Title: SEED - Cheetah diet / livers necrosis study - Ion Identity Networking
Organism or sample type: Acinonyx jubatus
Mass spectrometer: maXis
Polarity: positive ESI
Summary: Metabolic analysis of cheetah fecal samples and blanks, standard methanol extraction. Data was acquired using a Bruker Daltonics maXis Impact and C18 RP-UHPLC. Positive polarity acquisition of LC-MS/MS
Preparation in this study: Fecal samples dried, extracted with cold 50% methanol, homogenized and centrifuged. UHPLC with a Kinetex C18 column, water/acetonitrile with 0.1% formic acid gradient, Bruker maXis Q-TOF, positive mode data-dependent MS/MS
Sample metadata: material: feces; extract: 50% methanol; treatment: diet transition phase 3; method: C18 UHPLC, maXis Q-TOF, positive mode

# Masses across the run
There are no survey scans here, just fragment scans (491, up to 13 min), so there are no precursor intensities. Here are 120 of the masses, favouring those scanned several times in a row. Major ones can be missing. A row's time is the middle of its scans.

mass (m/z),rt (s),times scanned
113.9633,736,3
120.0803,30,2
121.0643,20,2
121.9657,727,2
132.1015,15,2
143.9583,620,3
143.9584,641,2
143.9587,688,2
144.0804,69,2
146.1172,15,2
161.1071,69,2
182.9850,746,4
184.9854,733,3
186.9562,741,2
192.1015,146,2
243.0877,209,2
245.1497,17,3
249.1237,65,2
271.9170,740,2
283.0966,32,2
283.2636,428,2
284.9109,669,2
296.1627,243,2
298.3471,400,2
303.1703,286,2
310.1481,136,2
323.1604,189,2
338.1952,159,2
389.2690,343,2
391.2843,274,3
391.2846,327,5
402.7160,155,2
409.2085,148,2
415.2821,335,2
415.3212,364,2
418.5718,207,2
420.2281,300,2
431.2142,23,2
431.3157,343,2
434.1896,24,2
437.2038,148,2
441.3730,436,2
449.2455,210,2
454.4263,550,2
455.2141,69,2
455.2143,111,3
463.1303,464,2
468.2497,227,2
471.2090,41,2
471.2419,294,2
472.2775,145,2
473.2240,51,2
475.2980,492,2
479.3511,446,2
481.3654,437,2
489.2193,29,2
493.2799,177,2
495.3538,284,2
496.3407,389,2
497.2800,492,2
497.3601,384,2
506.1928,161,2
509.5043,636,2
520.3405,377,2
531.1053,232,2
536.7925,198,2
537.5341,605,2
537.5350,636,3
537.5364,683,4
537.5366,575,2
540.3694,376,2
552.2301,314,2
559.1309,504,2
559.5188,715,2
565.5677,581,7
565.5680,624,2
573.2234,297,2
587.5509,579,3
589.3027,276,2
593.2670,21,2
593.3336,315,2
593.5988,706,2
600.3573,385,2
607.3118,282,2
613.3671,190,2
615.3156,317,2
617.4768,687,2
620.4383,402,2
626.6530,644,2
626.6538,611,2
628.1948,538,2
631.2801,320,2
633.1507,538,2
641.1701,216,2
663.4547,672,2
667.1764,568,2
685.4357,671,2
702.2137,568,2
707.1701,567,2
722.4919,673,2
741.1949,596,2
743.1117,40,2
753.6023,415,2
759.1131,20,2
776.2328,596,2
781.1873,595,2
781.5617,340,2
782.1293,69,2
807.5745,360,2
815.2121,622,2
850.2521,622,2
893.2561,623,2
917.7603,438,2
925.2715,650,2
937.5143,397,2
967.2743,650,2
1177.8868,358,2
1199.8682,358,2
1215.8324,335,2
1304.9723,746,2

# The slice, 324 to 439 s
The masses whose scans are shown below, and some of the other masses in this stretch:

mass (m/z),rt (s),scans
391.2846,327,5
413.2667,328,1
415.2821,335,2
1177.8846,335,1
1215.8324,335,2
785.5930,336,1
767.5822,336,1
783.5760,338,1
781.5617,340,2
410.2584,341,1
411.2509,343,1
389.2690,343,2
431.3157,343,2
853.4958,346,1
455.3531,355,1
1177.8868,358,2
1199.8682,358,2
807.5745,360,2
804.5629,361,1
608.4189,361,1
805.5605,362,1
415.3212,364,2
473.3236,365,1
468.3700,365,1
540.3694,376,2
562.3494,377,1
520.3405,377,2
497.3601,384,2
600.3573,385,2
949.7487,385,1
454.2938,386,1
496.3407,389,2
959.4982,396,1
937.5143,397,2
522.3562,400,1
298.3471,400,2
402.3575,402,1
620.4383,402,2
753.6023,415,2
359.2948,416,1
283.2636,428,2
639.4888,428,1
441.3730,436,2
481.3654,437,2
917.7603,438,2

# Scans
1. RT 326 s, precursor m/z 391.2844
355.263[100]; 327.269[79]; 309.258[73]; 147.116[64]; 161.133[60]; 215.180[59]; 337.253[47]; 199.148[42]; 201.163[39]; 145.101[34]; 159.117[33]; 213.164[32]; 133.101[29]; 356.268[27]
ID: Putatively 12-Ketolithocholic acid (C24H38O4, [M+H]+): CC(CCC(=O)O)C1CCC2C3CCC4CC(O)CCC4(C)C3CC(=O)C12C. Compound class: Lipids and lipid-like molecules > Steroids and steroid derivatives.
Annotated peaks:
  355.263: C24H35O2+ loss of 2 H2O
  337.253: C24H33O+ loss of 3 H2O
  327.269: C23H35O+ loss of CH2O2 + H2O
  215.180: C16H23+
  213.164: C16H21+
  201.163: C15H21+
  199.148: C15H19+
  161.133: C12H17+
  159.117: C12H15+
  147.116: C11H15+
  145.101: C11H13+
  133.101: C10H13+

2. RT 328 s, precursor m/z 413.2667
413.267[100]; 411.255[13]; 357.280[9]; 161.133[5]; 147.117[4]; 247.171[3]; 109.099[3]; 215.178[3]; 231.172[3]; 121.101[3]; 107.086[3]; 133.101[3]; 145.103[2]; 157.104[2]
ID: Comes out with scan 1, and the two masses fit one molecule, C24H38O4, as [M+H]+ there and [M+Na]+ here. So this ion is probably C24H38NaO4+.

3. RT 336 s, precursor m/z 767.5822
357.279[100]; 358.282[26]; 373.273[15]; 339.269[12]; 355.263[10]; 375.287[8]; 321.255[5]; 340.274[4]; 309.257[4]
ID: Likely formula C48H78O7 ([M+H]+, ion C48H79O7+). (p = 0.89). Likely class: Steroids and steroid derivatives.
Annotated peaks:
  375.287: C24H39O3+
  373.273: C24H37O3+
  357.279: C24H37O2+
  355.263: C24H35O2+
  339.269: C24H35O+
  309.257: C23H33+
Possible structures for C48H78O7 [M+H]+ (probability):
  12% CC(CCC(=O)OC1CCC2(C)C(C1)CC(O)C1C2CCC2(C)C(C(C)CCC(=O)O)CCC12)C1CCC2C3C(O)CC4CC(O)CCC4(C)C3CCC12C
  8% CC(CCC(=O)OC1CCC2(C)C(CCC3C2CC(O)C2(C)C(C(C)CCC(=O)O)CCC32)C1)C1CCC2C3CCC4CC(O)CCC4(C)C3CC(O)C12C
  3% CC(CCC(=O)O)C1CCC2C3C(O)CC4CC(OC(=O)CCC(C)C5CCC6C7CCC8CC(O)CCC8(C)C7CC(O)C56C)CCC4(C)C3CCC12C
  3% CC(CCC(=O)OC1CCC2(C)C(C1)CC(O)C1C2CCC2(C)C(C(C)CCC(=O)O)CCC12)C1CCC2C3CC(O)C4CC(O)CCC4(C)C3CCC12C
  3% CC(CCC(=O)OC1CC2CC(O)CCC2(C)C2CCC3(C)C(C(C)CCC(=O)O)CCC3C12)C1CCC2C3C(O)CC4CC(O)CCC4(C)C3CCC12C
  71% not listed

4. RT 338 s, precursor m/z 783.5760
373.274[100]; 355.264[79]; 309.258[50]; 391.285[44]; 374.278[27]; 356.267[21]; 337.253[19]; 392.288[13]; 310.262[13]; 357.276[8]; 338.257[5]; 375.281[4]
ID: Best ion formula, uncertain: C48H79O8+. A better scan would help confirm this.

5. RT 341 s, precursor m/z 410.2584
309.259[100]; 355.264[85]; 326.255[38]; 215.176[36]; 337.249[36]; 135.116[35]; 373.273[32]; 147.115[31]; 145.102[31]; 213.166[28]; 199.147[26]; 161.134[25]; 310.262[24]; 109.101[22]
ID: Fragments with one fitting formula: 109.101 C8H13+. No confident formula. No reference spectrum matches.

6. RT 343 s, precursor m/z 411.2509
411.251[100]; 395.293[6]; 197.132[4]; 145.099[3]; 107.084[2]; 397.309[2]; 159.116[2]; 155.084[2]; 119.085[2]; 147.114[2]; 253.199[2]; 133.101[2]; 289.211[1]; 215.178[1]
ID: Best ion formula, uncertain: C24H36NaO4+.

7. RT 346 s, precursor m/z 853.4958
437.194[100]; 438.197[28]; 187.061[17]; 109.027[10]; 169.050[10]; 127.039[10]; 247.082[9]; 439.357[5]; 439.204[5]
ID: Likely formula C45H72O15 ([M+H]+, ion C45H73O15+). (p = 0.83). Likely class: Prenol lipids.
Annotated peaks:
  439.357: C30H47O2+
  439.204: C33H27O+
  437.194: C26H29O6+
  187.061: C8H11O5+
  169.050: C8H9O4+
  127.039: C6H7O3+
  109.027: C6H5O2+

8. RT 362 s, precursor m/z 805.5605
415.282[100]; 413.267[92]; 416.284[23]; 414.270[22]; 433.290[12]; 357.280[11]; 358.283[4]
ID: [M+Na]+ of C48H78O8; a weak lead is CC(CCC(=O)O)C1CCC2C3C(O)CC4CC(OC(=O)CCC(C)C5CCC6C7C(O)CC8CC(O)CCC8(C)C7CC(O)C56C)CCC4(C)C3CCC12C or something close to it. This ion alone may not settle the call. (p = 0.51)

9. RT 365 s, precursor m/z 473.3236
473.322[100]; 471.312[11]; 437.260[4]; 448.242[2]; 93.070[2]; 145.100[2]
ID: Best ion formula, uncertain: C27H46NaO5+. A better scan would help confirm this.

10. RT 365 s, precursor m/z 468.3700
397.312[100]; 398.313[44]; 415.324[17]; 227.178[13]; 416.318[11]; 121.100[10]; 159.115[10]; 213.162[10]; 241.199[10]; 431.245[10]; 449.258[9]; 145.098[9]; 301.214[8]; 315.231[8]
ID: Ion formula C27H50NO5+; adduct and structure open. A better scan would help confirm this.

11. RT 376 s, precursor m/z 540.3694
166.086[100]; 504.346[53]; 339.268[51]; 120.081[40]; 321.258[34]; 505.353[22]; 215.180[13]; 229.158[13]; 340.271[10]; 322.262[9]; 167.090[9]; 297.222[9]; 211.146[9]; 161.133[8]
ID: Putatively Phe-DCA (C33H49NO5, [M+H]+): CC(CCC(=O)NC(Cc1ccccc1)C(=O)O)C1CCC2C3CCC4CC(O)CCC4(C)C3CC(O)C12C The isomer Phenylalanine conjugated chenodeoxycholic acid (CC(CCC(=O)NC(Cc1ccccc1)C(=O)O)C1CCC2C3C(O)CC4CC(O)CCC4(C)C3CCC12C) fits about as well.
Annotated peaks:
  505.353: C33H47NO3+•
  504.346: C33H46NO3+ loss of 2 H2O
  339.268: C24H35O+
  297.222: C21H29O+
  229.158: C16H21O+
  166.086: C9H12NO2+
  120.081: C8H10N+

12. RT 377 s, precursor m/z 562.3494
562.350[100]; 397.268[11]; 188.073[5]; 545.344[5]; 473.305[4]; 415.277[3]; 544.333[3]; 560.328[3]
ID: Elutes with scan 11, and together they fit one molecule, C33H49NO5, as [M+H]+ there and [M+Na]+ here. The ion is then C33H49NNaO5+.

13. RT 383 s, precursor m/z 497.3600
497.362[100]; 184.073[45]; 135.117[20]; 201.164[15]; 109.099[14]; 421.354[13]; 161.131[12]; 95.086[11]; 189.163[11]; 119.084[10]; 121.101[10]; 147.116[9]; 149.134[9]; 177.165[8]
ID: Fragments with one fitting formula: 147.116 C11H15+, 135.117 C10H15+, 121.101 C9H13+. No confident formula. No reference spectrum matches.

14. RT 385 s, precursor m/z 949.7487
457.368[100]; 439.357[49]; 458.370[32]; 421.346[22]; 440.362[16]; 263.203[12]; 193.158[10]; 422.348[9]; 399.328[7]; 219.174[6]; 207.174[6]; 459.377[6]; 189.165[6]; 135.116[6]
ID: Best ion formula, uncertain: C60H101O8+. (p = 0.75).
Annotated peaks:
  457.368: C30H49O3+
  439.357: C30H47O2+
  421.346: C30H45O+
  219.174: C15H23O+
  207.174: C14H23O+
  193.158: C13H21O+
  135.116: C10H15+

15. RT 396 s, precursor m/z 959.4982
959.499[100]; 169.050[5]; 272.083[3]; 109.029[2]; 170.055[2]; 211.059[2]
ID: Best ion formula, uncertain: C49H76NaO17+. A better scan would help confirm this.

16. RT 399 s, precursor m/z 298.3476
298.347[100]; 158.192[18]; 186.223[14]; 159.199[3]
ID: Ion formula C20H44N+; adduct and structure open.

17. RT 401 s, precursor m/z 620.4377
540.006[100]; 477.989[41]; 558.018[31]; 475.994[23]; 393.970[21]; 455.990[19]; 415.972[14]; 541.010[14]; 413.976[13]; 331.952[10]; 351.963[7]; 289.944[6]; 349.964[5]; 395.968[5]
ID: Best ion formula, uncertain: C32H62NO10+. The call may need more than this one scan. Much of the strong signal is not assigned to this ion.

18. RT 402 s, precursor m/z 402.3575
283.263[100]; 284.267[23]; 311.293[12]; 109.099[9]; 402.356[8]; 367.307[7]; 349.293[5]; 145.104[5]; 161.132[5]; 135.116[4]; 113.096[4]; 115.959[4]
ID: [M]+ of C23H48NO4; a weak lead is 2-hexadecanoyloxyethyl-bis(2-hydroxyethyl)-methylazanium, CCCCCCCCCCCCCCCC(=O)OCC[N+](C)(CCO)CCO or something close to it. (p = 0.67).
Annotated peaks:
  402.356: C23H48NO4+ precursor
  311.293: C20H39O2+ loss of C3H9NO2
  283.263: C18H35O2+
  161.132: C12H17+
  135.116: C10H15+
  113.096: C7H13O+

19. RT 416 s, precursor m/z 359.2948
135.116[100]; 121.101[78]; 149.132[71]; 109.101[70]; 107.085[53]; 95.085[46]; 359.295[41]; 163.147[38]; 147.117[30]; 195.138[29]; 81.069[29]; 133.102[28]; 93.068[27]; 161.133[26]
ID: Tentatively Lithocholic acid, CC(CCC(=O)O)C1CCC2C3CCC4CC(O)CCC4(C)C3CCC12C (C24H40O3, [M+H-H2O]+). (p = 0.60). Likely class: Steroids and steroid derivatives.
Annotated peaks:
  359.295: C24H39O2+ precursor
  195.138: C12H19O2+
  163.147: C12H19+
  161.133: C12H17+
  149.132: C11H17+
  147.117: C11H15+
  135.116: C10H15+
  133.102: C10H13+
  121.101: C9H13+
  109.101: C8H13+
  107.085: C8H11+
  95.085: C7H11+
  81.069: C6H9+
Possible structures for C24H40O3 [M+H-H2O]+ (probability):
  60% Lithocholic acid, CC(CCC(=O)O)C1CCC2C3CCC4CC(O)CCC4(C)C3CCC12C
  4% CC(CCC(=O)O)C1CCC2C3CCC4CCCC(O)C4(C)C3CCC12C
  3% 7alpha-Hydroxy-5beta-cholan-24-oic Acid, CC(CCC(=O)O)C1CCC2C3C(O)CC4CCCCC4(C)C3CCC12C
  33% not listed

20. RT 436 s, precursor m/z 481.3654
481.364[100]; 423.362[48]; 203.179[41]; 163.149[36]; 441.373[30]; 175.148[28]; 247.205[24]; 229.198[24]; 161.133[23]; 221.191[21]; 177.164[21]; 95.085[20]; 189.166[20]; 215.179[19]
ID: Likely formula C30H50O3 ([M+Na]+, ion C30H50NaO3+). (p = 0.86).
Annotated peaks:
  481.364: C30H50NaO3+ precursor
  441.373: C30H49O2+ loss of HNaO
  423.362: C30H47O+
  247.205: C17H27O+
  215.179: C16H23+
  203.179: C15H23+
  177.164: C13H21+
  175.148: C13H19+
  161.133: C12H17+
  95.085: C7H11+

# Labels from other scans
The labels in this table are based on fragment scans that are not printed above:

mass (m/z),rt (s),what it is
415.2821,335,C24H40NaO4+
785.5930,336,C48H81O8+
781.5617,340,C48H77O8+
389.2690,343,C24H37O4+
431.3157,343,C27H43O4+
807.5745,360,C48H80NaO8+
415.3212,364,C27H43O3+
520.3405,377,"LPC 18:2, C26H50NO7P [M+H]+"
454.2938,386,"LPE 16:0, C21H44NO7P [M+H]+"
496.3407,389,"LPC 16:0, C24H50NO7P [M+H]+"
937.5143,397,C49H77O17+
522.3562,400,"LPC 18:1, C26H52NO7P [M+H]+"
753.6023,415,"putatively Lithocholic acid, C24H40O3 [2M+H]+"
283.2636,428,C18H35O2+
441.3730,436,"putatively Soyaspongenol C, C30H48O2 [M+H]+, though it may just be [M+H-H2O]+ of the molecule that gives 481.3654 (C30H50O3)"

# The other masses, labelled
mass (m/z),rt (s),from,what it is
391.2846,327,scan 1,"putatively 12-Ketolithocholic acid, C24H38O4 [M+H]+"
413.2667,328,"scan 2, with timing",probably [M+Na]+ of the molecule that gives 391.2846 (putatively 12-Ketolithocholic acid)
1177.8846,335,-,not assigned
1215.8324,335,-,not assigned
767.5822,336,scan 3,probably C48H78O7 [M+H]+
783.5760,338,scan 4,tentatively C48H79O8+
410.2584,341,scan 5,not assigned
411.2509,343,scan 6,tentatively C24H36NaO4+
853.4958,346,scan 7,probably C45H72O15 [M+H]+
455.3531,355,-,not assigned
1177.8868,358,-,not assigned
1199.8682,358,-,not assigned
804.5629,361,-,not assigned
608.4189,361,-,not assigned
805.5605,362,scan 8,"tentatively CC(CCC(=O)O)C1CCC2C3C(O)CC4CC(OC(=O)CCC(C)C5CCC6C7C(O)CC8CC(O)CCC8(C)C7CC(O)C56C)CCC4(C)C3CCC12C or an isomer, C48H78O8 [M+Na]+"
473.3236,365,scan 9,tentatively C27H46NaO5+
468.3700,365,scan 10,probably C27H50NO5+
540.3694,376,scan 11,"putatively Phe-DCA or an isomer, C33H49NO5 [M+H]+"
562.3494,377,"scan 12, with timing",probably [M+Na]+ of the molecule that gives 540.3694 (putatively Phe-DCA or an isomer)
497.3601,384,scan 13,not assigned
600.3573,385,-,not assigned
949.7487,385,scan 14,tentatively C60H101O8+
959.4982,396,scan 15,tentatively C49H76NaO17+
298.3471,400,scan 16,probably C20H44N+
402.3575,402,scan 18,"tentatively 2-hexadecanoyloxyethyl-bis(2-hydroxyethyl)-methylazanium or an isomer, C23H48NO4 [M]+, usually a lab contaminant"
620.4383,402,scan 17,tentatively C32H62NO10+ (the spectrum may be mixed)
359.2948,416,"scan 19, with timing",probably [M+H-H2O]+ of the molecule that gives 753.6023 (putatively Lithocholic acid)
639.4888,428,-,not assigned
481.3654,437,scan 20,probably C30H50O3 [M+Na]+
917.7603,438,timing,probably [2M+H]+ of the molecule that gives 481.3654 (C30H50O3)

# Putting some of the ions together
- At 327 s, 2 masses probably come from one molecule, putatively 12-Ketolithocholic acid (C24H38O4): 391.2846 [M+H]+ and 413.2667 [M+Na]+.
- At 376 s, 2 masses probably come from one molecule, putatively Phe-DCA or an isomer (C33H49NO5): 540.3694 [M+H]+ and 562.3494 [M+Na]+.
- At 415 s, 2 masses probably come from one molecule, putatively Lithocholic acid (C24H40O3): 753.6023 [2M+H]+ and 359.2948 [M+H-H2O]+.
- At 437 s, 2 masses probably come from one molecule, C30H50O3: 481.3654 [M+Na]+ and 917.7603 [2M+H]+.